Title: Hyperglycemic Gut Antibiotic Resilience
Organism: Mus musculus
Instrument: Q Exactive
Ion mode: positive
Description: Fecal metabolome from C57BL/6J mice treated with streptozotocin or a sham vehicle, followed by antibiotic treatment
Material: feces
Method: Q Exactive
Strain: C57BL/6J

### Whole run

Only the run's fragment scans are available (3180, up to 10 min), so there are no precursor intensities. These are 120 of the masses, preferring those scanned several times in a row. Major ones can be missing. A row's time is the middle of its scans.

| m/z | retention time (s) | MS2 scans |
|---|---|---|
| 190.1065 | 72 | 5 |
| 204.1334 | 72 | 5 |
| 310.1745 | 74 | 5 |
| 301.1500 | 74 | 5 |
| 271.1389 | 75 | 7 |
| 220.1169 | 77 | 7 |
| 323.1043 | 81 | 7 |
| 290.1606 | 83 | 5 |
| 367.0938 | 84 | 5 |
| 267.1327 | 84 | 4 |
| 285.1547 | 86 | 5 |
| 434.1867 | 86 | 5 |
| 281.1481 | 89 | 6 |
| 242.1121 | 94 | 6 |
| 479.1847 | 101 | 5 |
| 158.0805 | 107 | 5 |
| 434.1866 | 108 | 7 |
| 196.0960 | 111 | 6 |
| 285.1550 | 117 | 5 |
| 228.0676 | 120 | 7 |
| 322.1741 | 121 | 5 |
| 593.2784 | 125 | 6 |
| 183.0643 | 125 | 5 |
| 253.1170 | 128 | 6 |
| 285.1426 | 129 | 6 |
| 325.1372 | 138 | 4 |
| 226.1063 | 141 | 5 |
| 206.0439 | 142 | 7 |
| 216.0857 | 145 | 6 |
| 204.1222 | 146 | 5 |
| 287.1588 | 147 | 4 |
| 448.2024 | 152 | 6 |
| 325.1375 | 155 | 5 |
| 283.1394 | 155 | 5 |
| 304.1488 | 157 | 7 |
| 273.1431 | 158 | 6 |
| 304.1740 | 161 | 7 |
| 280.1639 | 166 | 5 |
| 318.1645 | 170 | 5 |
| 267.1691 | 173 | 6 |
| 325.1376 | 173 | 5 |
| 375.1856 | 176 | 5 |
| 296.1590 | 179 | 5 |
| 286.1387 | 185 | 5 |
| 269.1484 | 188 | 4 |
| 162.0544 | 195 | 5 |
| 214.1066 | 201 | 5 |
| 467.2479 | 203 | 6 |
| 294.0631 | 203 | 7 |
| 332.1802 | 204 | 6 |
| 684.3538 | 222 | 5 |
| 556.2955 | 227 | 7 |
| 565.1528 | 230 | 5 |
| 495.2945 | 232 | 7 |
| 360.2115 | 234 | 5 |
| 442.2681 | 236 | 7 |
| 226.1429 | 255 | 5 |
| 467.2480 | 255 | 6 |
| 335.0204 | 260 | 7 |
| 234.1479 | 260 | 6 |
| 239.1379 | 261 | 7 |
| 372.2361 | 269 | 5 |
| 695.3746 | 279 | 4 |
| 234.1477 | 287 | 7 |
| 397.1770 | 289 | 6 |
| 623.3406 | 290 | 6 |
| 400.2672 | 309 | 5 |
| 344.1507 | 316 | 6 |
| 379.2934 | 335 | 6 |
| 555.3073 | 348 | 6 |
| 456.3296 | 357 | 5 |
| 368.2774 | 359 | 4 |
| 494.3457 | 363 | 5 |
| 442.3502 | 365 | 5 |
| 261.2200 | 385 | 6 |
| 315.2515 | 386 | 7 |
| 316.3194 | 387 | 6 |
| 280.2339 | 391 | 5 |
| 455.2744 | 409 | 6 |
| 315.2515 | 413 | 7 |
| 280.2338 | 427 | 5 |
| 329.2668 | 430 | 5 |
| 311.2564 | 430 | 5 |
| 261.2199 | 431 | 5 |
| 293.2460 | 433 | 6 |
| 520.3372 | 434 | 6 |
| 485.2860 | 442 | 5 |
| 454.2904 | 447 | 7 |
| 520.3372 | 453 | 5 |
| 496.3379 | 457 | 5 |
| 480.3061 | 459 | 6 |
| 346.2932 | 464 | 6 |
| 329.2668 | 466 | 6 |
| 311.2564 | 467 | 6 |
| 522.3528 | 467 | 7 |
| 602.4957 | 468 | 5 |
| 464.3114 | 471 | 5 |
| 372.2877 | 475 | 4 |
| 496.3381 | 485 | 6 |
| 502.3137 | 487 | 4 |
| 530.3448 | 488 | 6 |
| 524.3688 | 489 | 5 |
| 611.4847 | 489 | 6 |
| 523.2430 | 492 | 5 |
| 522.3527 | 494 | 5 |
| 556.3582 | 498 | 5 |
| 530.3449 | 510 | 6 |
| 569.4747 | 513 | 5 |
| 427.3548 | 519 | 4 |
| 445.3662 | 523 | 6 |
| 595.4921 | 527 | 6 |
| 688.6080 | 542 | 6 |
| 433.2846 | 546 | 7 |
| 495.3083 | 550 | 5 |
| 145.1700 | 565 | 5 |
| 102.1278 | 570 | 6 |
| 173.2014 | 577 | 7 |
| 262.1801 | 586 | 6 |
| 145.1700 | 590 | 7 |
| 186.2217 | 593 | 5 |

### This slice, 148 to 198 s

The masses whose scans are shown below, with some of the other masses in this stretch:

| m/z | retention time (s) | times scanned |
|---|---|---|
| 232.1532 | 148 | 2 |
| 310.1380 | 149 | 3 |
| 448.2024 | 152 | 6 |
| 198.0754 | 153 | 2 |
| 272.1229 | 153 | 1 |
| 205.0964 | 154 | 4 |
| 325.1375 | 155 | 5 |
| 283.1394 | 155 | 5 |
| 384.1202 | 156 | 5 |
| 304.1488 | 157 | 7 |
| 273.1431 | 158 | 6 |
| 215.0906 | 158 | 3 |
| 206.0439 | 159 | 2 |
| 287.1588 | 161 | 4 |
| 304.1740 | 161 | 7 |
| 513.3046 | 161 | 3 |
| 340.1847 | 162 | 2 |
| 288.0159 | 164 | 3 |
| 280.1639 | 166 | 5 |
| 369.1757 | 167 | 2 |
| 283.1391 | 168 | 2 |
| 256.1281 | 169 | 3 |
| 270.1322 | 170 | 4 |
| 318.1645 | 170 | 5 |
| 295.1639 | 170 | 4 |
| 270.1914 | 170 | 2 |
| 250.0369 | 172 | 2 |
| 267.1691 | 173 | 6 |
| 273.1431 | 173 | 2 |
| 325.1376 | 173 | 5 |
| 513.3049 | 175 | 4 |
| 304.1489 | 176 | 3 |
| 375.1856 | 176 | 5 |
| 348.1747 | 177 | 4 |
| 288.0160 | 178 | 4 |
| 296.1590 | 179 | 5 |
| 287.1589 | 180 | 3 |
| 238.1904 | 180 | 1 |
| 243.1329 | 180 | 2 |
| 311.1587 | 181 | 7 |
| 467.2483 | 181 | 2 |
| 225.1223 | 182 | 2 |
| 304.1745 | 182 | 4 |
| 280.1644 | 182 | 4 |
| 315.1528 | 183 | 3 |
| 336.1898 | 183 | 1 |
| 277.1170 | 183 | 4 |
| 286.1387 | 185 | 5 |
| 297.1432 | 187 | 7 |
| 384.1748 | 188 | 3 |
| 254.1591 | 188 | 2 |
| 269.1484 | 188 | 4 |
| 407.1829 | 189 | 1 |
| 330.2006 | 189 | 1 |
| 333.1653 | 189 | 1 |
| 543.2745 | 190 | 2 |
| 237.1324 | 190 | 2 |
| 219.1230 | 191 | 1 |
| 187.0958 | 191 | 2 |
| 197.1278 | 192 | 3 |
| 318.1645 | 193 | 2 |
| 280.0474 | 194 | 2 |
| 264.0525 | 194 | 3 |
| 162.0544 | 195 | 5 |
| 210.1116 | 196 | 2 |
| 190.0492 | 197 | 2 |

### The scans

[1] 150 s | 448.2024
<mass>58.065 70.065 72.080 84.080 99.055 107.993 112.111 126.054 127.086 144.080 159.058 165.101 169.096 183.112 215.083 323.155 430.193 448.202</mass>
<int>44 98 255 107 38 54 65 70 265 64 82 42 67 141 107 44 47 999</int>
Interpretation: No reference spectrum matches. Formula candidates: C26H30N3O2S+ 0.31. Precursor loses H2O to 430.193. Fragments with one fitting formula: 169.096 C8H13N2O2+, 165.101 C9H13N2O+, 144.080 C10H10N+, 127.086 C6H11N2O+, 126.054 C6H8NO2+, 112.111 C7H14N+, 99.055 C4H7N2O+, 84.080 C5H10N+, 72.080 C4H10N+, 70.065 C4H8N+, 58.065 C3H8N+. Often a marker: 84.080 (lysine or pipecolate immonium), 70.065 (proline immonium); isomers are possible.

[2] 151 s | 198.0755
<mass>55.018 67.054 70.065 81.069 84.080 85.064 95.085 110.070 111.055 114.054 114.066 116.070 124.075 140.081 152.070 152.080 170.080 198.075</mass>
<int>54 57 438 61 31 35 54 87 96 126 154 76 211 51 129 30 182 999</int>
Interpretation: Likely Succinyl-L-proline, O=C(O)CCC(=O)N1CCCC1C(=O)O (C9H13NO5, [M+H-H2O]+).
Possible structures for C9H13NO5 [M+H-H2O]+ (probability): Succinyl-L-proline, O=C(O)CCC(=O)N1CCCC1C(=O)O, p=75%; other, p=25%
Peaks: 55.018: C3H3O+; 67.054: C5H7+; 70.065: C4H8N+ pyrrolinium (proline/pyrrolidine immonium); 81.069: C6H9+; 84.080: C5H10N+; 85.064: C5H9O+; 95.085: C7H11+; 114.054: C5H8NO2+ from *N1CCCC1C(=O)O; 116.070: C5H10NO2+ from *N1CCCC1C(=O)O; 124.075: C7H10NO+ loss of C2H2O3; 152.070: C8H10NO2+ loss of CH2O2; 170.080: C8H12NO3+ loss of CO; 198.075: C9H12NO4+ (precursor)

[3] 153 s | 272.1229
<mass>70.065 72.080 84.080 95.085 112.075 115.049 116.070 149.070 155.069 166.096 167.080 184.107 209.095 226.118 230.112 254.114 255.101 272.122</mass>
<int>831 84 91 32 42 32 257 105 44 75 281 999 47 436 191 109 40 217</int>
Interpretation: Likely formula C11H17N3O5 ([M+H]+, ion C11H18N3O5+). Likely class: Carboxylic acids and derivatives.
Peaks: 70.065: C4H8N+; 72.080: C4H10N+; 84.080: C5H10N+; 112.075: C6H10NO+; 116.070: C5H10NO2+; 149.070: C8H9N2O+; 155.069: C8H11O3+; 166.096: C8H12N3O+; 167.080: C8H11N2O2+; 184.107: C8H14N3O2+ loss of C3H4O3; 226.118: C10H16N3O3+ loss of CH2O2; 230.112: C9H16N3O4+ loss of C2H2O; 272.122: C11H18N3O5+ (precursor)

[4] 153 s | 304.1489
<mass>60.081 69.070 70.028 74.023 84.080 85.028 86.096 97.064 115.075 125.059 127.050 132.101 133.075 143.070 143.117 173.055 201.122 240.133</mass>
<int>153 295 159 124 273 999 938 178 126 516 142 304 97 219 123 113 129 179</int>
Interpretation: Likely formula C12H21N3O6 ([M+H]+, ion C12H22N3O6+).
Peaks: 60.081: C3H10N+; 69.070: C5H9+; 70.028: C3H4NO+; 74.023: C2H4NO2+; 84.080: C5H10N+; 85.028: C4H5O2+; 86.096: C5H12N+; 97.064: C6H9O+; 115.075: C6H11O2+; 125.059: C7H9O2+; 127.050: C5H7N2O2+; 132.101: C6H14NO2+; 133.075: C8H9N2+; 143.070: C7H11O3+; 143.117: C7H15N2O+; 173.055: C6H9N2O4+; 201.122: C9H17N2O3+; 240.133: C11H18N3O3+ loss of CH2O2 + H2O

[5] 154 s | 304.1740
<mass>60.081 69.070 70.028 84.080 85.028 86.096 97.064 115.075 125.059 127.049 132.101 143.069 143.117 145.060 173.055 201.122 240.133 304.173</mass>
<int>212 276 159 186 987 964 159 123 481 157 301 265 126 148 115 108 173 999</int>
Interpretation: acylcarnitine; CAR 7:1;O2; C14H25NO6; [M+H]+.
Peaks: 60.081: C3H10N+; 69.070: C5H9+; 70.028: C3H4NO+; 84.080: C5H10N+; 85.028: C4H5O2+; 86.096: C5H12N+; 97.064: C6H9O+; 115.075: C6H11O2+; 125.059: C7H9O2+; 132.101: C6H14NO2+; 143.069: C7H11O3+; 304.173: C14H26NO6+ (precursor)

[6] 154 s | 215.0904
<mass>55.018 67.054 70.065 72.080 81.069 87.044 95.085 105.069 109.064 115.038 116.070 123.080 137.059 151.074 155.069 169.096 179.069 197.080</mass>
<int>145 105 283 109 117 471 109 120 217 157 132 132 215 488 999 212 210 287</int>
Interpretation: Best formula C10H14O5 as [M+H]+; not identified further.
Peaks: 55.018: C3H3O+; 67.054: C5H7+; 81.069: C6H9+; 87.044: C4H7O2+; 95.085: C7H11+; 105.069: C8H9+; 109.064: C7H9O+; 115.038: C5H7O3+; 123.080: C8H11O+ loss of C2H4O4; 137.059: C8H9O2+ loss of C2H6O3; 151.074: C9H11O2+ loss of CH2O2 + H2O; 155.069: C8H11O3+ loss of C2H4O2; 179.069: C10H11O3+ loss of 2 H2O; 197.080: C10H13O4+ loss of H2O

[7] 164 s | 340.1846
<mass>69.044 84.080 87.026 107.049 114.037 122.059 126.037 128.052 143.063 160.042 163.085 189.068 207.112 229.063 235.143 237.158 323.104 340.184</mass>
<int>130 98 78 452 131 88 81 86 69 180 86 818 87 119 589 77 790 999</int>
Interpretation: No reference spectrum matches. Formula: undetermined. Fragments with one fitting formula: 122.059 C7H8NO+, 107.049 C7H7O+, 84.080 C5H10N+, 69.044 C3H5N2+.

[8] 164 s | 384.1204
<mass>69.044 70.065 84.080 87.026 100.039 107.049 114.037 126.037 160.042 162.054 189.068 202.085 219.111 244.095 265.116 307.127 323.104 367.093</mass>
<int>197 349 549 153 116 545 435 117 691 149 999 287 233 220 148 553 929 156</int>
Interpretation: Likely formula C16H21N3O6S ([M+H]+, ion C16H22N3O6S+).
Possible structures for C16H21N3O6S [M+H]+ (probability): amoxicilloic acid, CC1(C)SC(C(NC(=O)C(N)c2ccc(O)cc2)C(=O)O)NC1C(=O)O, p=16%; other, p=84%
Peaks: 69.044: C3H5N2+; 70.065: C4H8N+; 84.080: C5H10N+; 87.026: C4H7S+; 100.039: C4H6NO2+; 107.049: C7H7O+; 114.037: C5H8NS+; 126.037: C6H8NS+; 160.042: C6H10NO2S+; 162.054: C9H8NO2+; 202.085: C12H12NO2+; 219.111: C12H15N2O2+; 265.116: C13H17N2O4+; 307.127: C15H19N2O5+ loss of CH3NOS; 323.104: C15H19N2O4S+ loss of CH3NO2; 367.093: C16H19N2O6S+ loss of NH3

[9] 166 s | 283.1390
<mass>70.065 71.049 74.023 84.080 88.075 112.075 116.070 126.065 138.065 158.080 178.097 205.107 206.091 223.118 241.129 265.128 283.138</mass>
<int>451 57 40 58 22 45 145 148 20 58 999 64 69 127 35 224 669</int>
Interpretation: Likely formula C12H18N4O4 ([M+H]+, ion C12H19N4O4+). Likely class: Carboxylic acids and derivatives.
Possible structures for C12H18N4O4 [M+H]+ (probability): CC(=O)NC(CCCNc1nc(C)cc(=O)[nH]1)C(=O)O (in silico), p=17%; other, p=83%
Peaks: 70.065: C4H8N+; 71.049: C4H7O+; 84.080: C5H10N+; 112.075: C6H10NO+; 116.070: C5H10NO2+; 126.065: C5H8N3O+; 158.080: C7H12NO3+; 178.097: C9H12N3O+; 205.107: C10H13N4O+ loss of C2H6O3; 206.091: C10H12N3O2+ loss of C2H7NO2; 223.118: C10H15N4O2+ loss of C2H4O2; 265.128: C12H17N4O3+ loss of H2O; 283.138: C12H19N4O4+ (precursor)

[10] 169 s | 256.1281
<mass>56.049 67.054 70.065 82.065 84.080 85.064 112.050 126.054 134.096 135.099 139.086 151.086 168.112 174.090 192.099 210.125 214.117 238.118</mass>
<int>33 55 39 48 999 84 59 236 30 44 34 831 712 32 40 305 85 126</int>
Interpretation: Likely formula C11H17N3O4 ([M+H]+, ion C11H18N3O4+). Likely class: Carboxylic acids and derivatives. This scan alone may not settle the call.
Possible structures for C11H17N3O4 [M+H]+ (probability): CC(=O)NC(CCCCNC(=O)CC#N)C(=O)O (in silico), p=10%; other, p=90%
Peaks: 67.054: C5H7+; 82.065: C5H8N+; 84.080: C5H10N+; 85.064: C5H9O+; 112.050: C4H6N3O+; 126.054: C6H8NO2+; 151.086: C8H11N2O+; 168.112: C8H14N3O+ loss of C3H4O3; 214.117: C9H16N3O3+ loss of C2H2O; 238.118: C11H16N3O3+ loss of H2O

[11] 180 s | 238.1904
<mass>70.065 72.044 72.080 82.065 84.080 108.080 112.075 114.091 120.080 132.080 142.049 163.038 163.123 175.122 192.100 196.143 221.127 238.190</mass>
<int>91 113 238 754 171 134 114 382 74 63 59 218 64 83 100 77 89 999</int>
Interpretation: Ion formula probably C13H24N3O+.
Possible structures for C13H23N3O [M+H]+ (probability): CC(=O)NCCCCNCCCn1cccc1 (in silico), p=13%; other, p=87%
Peaks: 70.065: C4H8N+; 72.044: C3H6NO+; 72.080: C4H10N+; 82.065: C5H8N+; 84.080: C5H10N+; 108.080: C7H10N+; 112.075: C6H10NO+; 114.091: C6H12NO+; 120.080: C8H10N+; 163.123: C10H15N2+ loss of C3H9NO; 175.122: C11H15N2+; 196.143: C10H18N3O+ loss of C3H6; 238.190: C13H24N3O+ (precursor)

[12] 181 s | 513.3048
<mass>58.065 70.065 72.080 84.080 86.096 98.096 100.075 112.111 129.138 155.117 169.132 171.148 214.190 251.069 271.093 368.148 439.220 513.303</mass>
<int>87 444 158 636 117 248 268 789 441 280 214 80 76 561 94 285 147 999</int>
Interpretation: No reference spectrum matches. Formula candidates: C28H41N4O5+ 0.19. Fragments with one fitting formula: 169.132 C9H17N2O+, 155.117 C8H15N2O+, 129.138 C7H17N2+, 112.111 C7H14N+, 100.075 C5H10NO+, 98.096 C6H12N+, 86.096 C5H12N+, 84.080 C5H10N+, 72.080 C4H10N+, 70.065 C4H8N+, 58.065 C3H8N+. Often a marker: 84.080 (lysine or pipecolate immonium), 70.065 (proline immonium); isomers are possible.

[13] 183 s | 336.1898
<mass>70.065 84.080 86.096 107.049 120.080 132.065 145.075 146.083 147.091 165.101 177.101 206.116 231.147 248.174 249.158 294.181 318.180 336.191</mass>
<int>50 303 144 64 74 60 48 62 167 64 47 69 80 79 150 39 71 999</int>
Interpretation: Ion formula probably C17H26N3O4+. This scan alone may not settle the call.
Peaks: 70.065: C4H8N+; 84.080: C5H10N+; 86.096: C5H12N+; 107.049: C7H7O+; 120.080: C8H10N+; 132.065: C5H10NO3+; 145.075: C9H9N2+; 146.083: C9H10N2+•; 147.091: C9H11N2+; 165.101: C9H13N2O+; 177.101: C10H13N2O+; 206.116: C12H16NO2+; 231.147: C14H19N2O+; 248.174: C14H22N3O+ loss of C3H4O3; 249.158: C14H21N2O2+ loss of C3H5NO2; 318.180: C17H24N3O3+ loss of H2O; 336.191: C17H26N3O4+ (precursor)

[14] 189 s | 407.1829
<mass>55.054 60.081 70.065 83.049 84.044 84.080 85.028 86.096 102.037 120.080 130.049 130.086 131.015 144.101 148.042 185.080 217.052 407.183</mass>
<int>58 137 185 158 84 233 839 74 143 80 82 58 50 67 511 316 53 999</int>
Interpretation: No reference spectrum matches. Formula candidates: C17H31N2O7S+ 0.80. If right, neutral C17H30N2O7S, [M+H]+. If C17H31N2O7S+: assigned product ions: 217.052 C9H13O4S+, 185.080 C9H13O4+, 148.042 C5H10NO2S+, 144.101 C7H14NO2+, 131.015 C5H7O2S+, 130.086 C6H12NO2+, 130.049 C5H8NO3+, 120.080 C8H10N+, 102.037 C4H8NS+, 86.096 C5H12N+, 85.028 C4H5O2+, 84.080 C5H10N+, 84.044 C4H6NO+, 83.049 C5H7O+, 70.065 C4H8N+, 60.081 C3H10N+, 55.054 C4H7+.

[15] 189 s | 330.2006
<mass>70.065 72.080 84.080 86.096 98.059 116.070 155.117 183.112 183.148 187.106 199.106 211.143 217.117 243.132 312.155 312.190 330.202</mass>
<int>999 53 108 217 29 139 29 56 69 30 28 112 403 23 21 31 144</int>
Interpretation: Tentatively Ile-Pro-Thr, CCC(C)C(N)C(=O)N1CCCC1C(=O)NC(C(=O)O)C(C)O or a related isomer (C15H27N3O5, [M+H]+).
Peaks: 70.065: C4H8N+; 72.080: C4H10N+; 84.080: C5H10N+; 86.096: C5H12N+; 116.070: C5H10NO2+; 183.112: C9H15N2O2+; 183.148: C10H19N2O+; 211.143: C11H19N2O2+; 217.117: C9H17N2O4+; 330.202: C15H28N3O5+ (precursor)

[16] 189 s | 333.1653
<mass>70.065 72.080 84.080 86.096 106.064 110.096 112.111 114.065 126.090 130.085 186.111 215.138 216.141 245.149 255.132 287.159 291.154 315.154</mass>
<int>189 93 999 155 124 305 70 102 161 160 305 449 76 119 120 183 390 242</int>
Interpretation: Ion formula probably C14H25N2O7+. This ion alone may not settle the call.
Peaks: 70.065: C4H8N+; 72.080: C4H10N+; 84.080: C5H10N+; 86.096: C5H12N+; 106.064: C7H8N+; 110.096: C7H12N+; 112.111: C7H14N+; 126.090: C7H12NO+; 130.085: C6H12NO2+; 186.111: C9H16NO3+; 215.138: C10H19N2O3+; 245.149: C11H21N2O4+ loss of C3H4O3; 255.132: C12H19N2O4+ loss of C2H6O3; 287.159: C13H23N2O5+ loss of CH2O2; 291.154: C12H23N2O6+ loss of C2H2O; 315.154: C14H23N2O6+ loss of H2O

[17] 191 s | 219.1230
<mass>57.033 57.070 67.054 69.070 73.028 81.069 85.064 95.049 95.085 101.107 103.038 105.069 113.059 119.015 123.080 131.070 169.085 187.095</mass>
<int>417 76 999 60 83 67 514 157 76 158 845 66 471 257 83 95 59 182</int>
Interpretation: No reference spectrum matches. Formula: undetermined. Fragments with one fitting formula: 131.070 C6H11O3+, 113.059 C6H9O2+, 103.038 C4H7O3+, 101.107 C5H13N2+, 95.085 C7H11+, 85.064 C5H9O+, 81.069 C6H9+, 73.028 C3H5O2+, 69.070 C5H9+, 67.054 C5H7+, 57.070 C4H9+, 57.033 C3H5O+.

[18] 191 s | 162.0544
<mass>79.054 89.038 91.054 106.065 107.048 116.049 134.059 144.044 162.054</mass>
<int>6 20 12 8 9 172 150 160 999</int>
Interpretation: Composition C9H8NO2+; not identified further. May be an in-source fragment.
Peaks: 89.038: C7H5+ loss of C2H3NO2; 91.054: C7H7+ loss of C2HNO2; 106.065: C7H8N+ loss of C2O2; 107.048: C7H7O+ loss of C2HNO; 116.049: C8H6N+ loss of CH2O2; 134.059: C8H8NO+ loss of CO; 144.044: C9H6NO+ loss of H2O; 162.054: C9H8NO2+ (precursor)

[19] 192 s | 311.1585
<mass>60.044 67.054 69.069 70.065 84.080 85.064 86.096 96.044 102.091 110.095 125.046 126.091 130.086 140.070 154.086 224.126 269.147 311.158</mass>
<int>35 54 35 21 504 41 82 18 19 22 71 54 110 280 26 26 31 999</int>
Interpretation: Likely formula C15H22N2O5 ([M+H]+, ion C15H23N2O5+). Likely class: Carboxylic acids and derivatives.
Possible structures for C15H22N2O5 [M+H]+ (probability): COc1cn(CCCCC(NC(C)=O)C(=O)O)c(C)cc1=O (in silico), p=7%; CCc1c(O)c(=O)ccn1CCCCC(NC(C)=O)C(=O)O (in silico), p=3%; other, p=90%
Peaks: 60.044: C2H6NO+; 67.054: C5H7+; 69.069: C5H9+; 70.065: C4H8N+; 84.080: C5H10N+; 85.064: C5H9O+; 86.096: C5H12N+; 110.095: C7H12N+; 125.046: C6H7NO2+•; 126.091: C7H12NO+; 130.086: C6H12NO2+; 140.070: C7H10NO2+; 154.086: C8H12NO2+; 311.158: C15H23N2O5+ (precursor)

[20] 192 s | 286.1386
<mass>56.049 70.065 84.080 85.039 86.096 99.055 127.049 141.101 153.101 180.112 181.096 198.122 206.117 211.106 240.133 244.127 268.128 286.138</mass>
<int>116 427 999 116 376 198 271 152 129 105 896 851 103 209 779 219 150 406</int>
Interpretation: Likely formula C12H19N3O5 ([M+H]+, ion C12H20N3O5+). Likely class: Carboxylic acids and derivatives.
Peaks: 56.049: C3H6N+; 70.065: C4H8N+; 84.080: C5H10N+; 85.039: C3H5N2O+; 86.096: C5H12N+; 99.055: C4H7N2O+; 127.049: C5H7N2O2+; 141.101: C7H13N2O+; 153.101: C8H13N2O+; 180.112: C9H14N3O+; 181.096: C9H13N2O2+; 198.122: C9H16N3O2+ loss of C3H4O3; 211.106: C10H15N2O3+ loss of C2H5NO2; 240.133: C11H18N3O3+ loss of CH2O2; 244.127: C10H18N3O4+ loss of C2H2O; 268.128: C12H18N3O4+ loss of H2O; 286.138: C12H20N3O5+ (precursor)

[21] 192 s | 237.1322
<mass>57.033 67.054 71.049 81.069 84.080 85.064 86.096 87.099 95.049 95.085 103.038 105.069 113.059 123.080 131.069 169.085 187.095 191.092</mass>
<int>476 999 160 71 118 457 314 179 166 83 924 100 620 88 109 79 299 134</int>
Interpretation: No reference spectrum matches. Formula: undetermined. Fragments with one fitting formula: 131.069 C6H11O3+, 103.038 C4H7O3+, 95.049 C6H7O+, 86.096 C5H12N+, 85.064 C5H9O+, 84.080 C5H10N+, 71.049 C4H7O+, 67.054 C5H7+, 57.033 C3H5O+. Often a marker: 86.096 (leucine or isoleucine immonium); isomers are possible.

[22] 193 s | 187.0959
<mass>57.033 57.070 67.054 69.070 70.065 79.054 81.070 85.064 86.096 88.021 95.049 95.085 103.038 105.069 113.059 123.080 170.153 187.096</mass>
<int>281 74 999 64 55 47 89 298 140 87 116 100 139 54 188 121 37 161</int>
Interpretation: Precursor ion composition C9H15O4+; no structure assigned.
Peaks: 57.033: C3H5O+; 57.070: C4H9+; 67.054: C5H7+; 69.070: C5H9+; 79.054: C6H7+; 81.070: C6H9+; 85.064: C5H9O+; 95.049: C6H7O+ loss of C3H8O3; 95.085: C7H11+ loss of C2H4O4; 103.038: C4H7O3+ loss of C5H8O; 105.069: C8H9+; 113.059: C6H9O2+ loss of C3H6O2; 123.080: C8H11O+ loss of CH2O2 + H2O; 187.096: C9H15O4+ (precursor)

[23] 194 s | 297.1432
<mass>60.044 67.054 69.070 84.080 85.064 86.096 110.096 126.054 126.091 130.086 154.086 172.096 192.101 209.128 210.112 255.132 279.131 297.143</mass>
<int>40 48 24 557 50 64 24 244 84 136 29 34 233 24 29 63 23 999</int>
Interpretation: Likely formula C14H20N2O5 ([M+H]+, ion C14H21N2O5+). Likely class: Carboxylic acids and derivatives.
Possible structures for C14H20N2O5 [M+H]+ (probability): CC(=O)NC(CCCCn1cc(O)c(=O)cc1C)C(=O)O (in silico), p=10%; CC(=O)NC(CCCCn1ccc(=O)c(O)c1C)C(=O)O (in silico), p=7%; other, p=83%
Peaks: 60.044: C2H6NO+; 67.054: C5H7+; 69.070: C5H9+; 84.080: C5H10N+; 85.064: C5H9O+; 86.096: C5H12N+; 110.096: C7H12N+; 126.054: C6H8NO2+; 126.091: C7H12NO+; 130.086: C6H12NO2+; 154.086: C8H12NO2+; 172.096: C8H14NO3+; 192.101: C11H14NO2+; 209.128: C11H17N2O2+ loss of C3H4O3; 210.112: C11H16NO3+ loss of C3H5NO2; 255.132: C12H19N2O4+ loss of C2H2O; 279.131: C14H19N2O4+ loss of H2O; 297.143: C14H21N2O5+ (precursor)

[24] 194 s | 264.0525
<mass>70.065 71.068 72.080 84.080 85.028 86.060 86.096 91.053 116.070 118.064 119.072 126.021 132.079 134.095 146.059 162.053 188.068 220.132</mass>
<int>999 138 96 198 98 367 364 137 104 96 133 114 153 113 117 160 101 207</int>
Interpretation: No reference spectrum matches. Formula candidates: C9H14NO6S+ 0.44. Fragments with one fitting formula: 116.070 C5H10NO2+, 91.053 C7H7+, 86.096 C5H12N+, 86.060 C4H8NO+, 85.028 C4H5O2+, 84.080 C5H10N+, 72.080 C4H10N+, 70.065 C4H8N+. Often a marker: 86.096 (leucine or isoleucine immonium), 84.080 (lysine or pipecolate immonium), 70.065 (proline immonium); isomers are possible.

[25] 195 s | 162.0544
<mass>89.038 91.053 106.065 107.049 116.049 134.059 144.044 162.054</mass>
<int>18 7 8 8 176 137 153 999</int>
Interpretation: Composition C9H8NO2+; not identified further.
Peaks: 89.038: C7H5+ loss of C2H3NO2; 91.053: C7H7+ loss of C2HNO2; 106.065: C7H8N+ loss of C2O2; 107.049: C7H7O+ loss of C2HNO; 116.049: C8H6N+ loss of CH2O2; 134.059: C8H8NO+ loss of CO; 144.044: C9H6NO+ loss of H2O; 162.054: C9H8NO2+ (precursor)

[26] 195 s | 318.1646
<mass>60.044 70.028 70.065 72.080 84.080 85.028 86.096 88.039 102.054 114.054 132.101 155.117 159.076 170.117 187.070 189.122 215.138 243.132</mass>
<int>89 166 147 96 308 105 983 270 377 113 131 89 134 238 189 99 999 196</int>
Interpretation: Likely formula C13H23N3O6 ([M+H]+, ion C13H24N3O6+).
Peaks: 60.044: C2H6NO+; 70.028: C3H4NO+; 70.065: C4H8N+; 72.080: C4H10N+; 84.080: C5H10N+; 85.028: C4H5O2+; 86.096: C5H12N+; 88.039: C3H6NO2+; 102.054: C4H8NO2+; 114.054: C5H8NO2+; 132.101: C6H14NO2+; 155.117: C8H15N2O+; 159.076: C6H11N2O3+; 170.117: C9H16NO2+; 187.070: C7H11N2O4+; 189.122: C8H17N2O3+; 215.138: C10H19N2O3+; 243.132: C11H19N2O4+ loss of C2H5NO2

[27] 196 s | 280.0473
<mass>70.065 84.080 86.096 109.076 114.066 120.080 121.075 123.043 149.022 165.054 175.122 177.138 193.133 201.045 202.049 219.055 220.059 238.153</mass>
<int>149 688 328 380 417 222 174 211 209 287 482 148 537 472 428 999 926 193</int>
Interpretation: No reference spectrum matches. Formula: undetermined. Fragments with one fitting formula: 123.043 C7H7O2+, 121.075 C7H9N2+, 120.080 C8H10N+, 114.066 C4H8N3O+, 109.076 C6H9N2+, 86.096 C5H12N+, 84.080 C5H10N+, 70.065 C4H8N+. Often a marker: 120.080 (phenylalanine immonium), 86.096 (leucine or isoleucine immonium), 84.080 (lysine or pipecolate immonium); isomers are possible.

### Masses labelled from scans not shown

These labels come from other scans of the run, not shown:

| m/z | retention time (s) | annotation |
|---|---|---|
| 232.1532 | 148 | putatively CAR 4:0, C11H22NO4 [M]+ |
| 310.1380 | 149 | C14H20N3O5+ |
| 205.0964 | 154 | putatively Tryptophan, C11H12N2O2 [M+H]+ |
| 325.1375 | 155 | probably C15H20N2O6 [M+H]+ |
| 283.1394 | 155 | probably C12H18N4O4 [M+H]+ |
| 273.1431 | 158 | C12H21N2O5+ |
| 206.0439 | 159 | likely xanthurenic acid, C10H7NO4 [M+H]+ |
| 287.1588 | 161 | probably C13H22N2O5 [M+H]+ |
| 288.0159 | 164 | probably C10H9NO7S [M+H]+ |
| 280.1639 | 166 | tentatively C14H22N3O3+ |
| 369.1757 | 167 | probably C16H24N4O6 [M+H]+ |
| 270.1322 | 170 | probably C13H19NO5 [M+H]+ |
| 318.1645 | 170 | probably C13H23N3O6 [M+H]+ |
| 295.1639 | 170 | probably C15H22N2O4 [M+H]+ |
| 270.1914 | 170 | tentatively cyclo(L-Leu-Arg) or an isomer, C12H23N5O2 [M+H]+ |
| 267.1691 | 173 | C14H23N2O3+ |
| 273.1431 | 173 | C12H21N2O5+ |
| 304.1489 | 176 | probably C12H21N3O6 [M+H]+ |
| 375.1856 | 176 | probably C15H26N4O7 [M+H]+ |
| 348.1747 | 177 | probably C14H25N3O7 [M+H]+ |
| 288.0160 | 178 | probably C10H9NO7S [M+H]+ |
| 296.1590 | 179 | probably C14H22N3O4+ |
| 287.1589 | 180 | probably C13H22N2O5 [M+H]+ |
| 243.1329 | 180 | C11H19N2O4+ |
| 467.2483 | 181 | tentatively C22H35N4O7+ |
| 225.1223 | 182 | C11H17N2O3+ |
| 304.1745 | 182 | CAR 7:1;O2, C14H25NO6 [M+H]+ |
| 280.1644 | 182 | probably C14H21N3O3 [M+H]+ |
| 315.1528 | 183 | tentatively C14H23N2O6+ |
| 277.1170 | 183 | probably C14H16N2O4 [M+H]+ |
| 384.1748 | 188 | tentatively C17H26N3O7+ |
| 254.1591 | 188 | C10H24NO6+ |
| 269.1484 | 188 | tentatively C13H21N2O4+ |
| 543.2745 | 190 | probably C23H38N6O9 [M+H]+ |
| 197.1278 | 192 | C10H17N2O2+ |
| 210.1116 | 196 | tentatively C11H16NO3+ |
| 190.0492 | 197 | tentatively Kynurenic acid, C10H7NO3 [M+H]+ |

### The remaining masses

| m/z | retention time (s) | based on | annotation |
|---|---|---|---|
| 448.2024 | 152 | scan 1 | unassigned |
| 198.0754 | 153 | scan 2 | likely Succinyl-L-proline, C9H13NO5 [M+H-H2O]+ |
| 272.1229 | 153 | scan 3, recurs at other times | probably C11H17N3O5 [M+H]+ (perhaps background, or a peak's tail) |
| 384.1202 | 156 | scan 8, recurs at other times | probably C16H21N3O6S [M+H]+ (perhaps background, or a peak's tail) |
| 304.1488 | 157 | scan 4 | probably C12H21N3O6 [M+H]+ |
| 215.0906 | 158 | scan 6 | probably C10H14O5 [M+H]+ |
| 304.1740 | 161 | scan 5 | CAR 7:1;O2, C14H25NO6 [M+H]+ |
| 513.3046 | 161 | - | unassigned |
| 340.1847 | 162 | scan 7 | unassigned |
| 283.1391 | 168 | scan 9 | probably C12H18N4O4 [M+H]+ |
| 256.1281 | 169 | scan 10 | probably C11H17N3O4 [M+H]+ |
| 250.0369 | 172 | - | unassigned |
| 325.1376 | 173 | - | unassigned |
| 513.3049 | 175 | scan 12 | unassigned |
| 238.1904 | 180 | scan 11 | tentatively C13H24N3O+ |
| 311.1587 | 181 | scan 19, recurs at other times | probably C15H22N2O5 [M+H]+ (perhaps background, or a peak's tail) |
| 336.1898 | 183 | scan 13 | tentatively C17H26N3O4+ |
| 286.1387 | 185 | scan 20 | probably C12H19N3O5 [M+H]+ |
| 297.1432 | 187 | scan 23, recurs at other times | probably C14H20N2O5 [M+H]+ (perhaps background, or a peak's tail) |
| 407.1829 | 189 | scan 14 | unassigned |
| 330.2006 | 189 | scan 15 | tentatively Ile-Pro-Thr or an isomer, C15H27N3O5 [M+H]+ |
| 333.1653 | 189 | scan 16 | tentatively C14H25N2O7+ |
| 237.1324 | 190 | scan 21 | unassigned |
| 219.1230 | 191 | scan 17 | unassigned |
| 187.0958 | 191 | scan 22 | C9H15O4+ |
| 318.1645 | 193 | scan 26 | probably C13H23N3O6 [M+H]+ |
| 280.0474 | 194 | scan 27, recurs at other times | unassigned (perhaps background, or a peak's tail) |
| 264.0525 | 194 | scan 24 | unassigned |
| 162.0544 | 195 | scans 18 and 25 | C9H8NO2+ |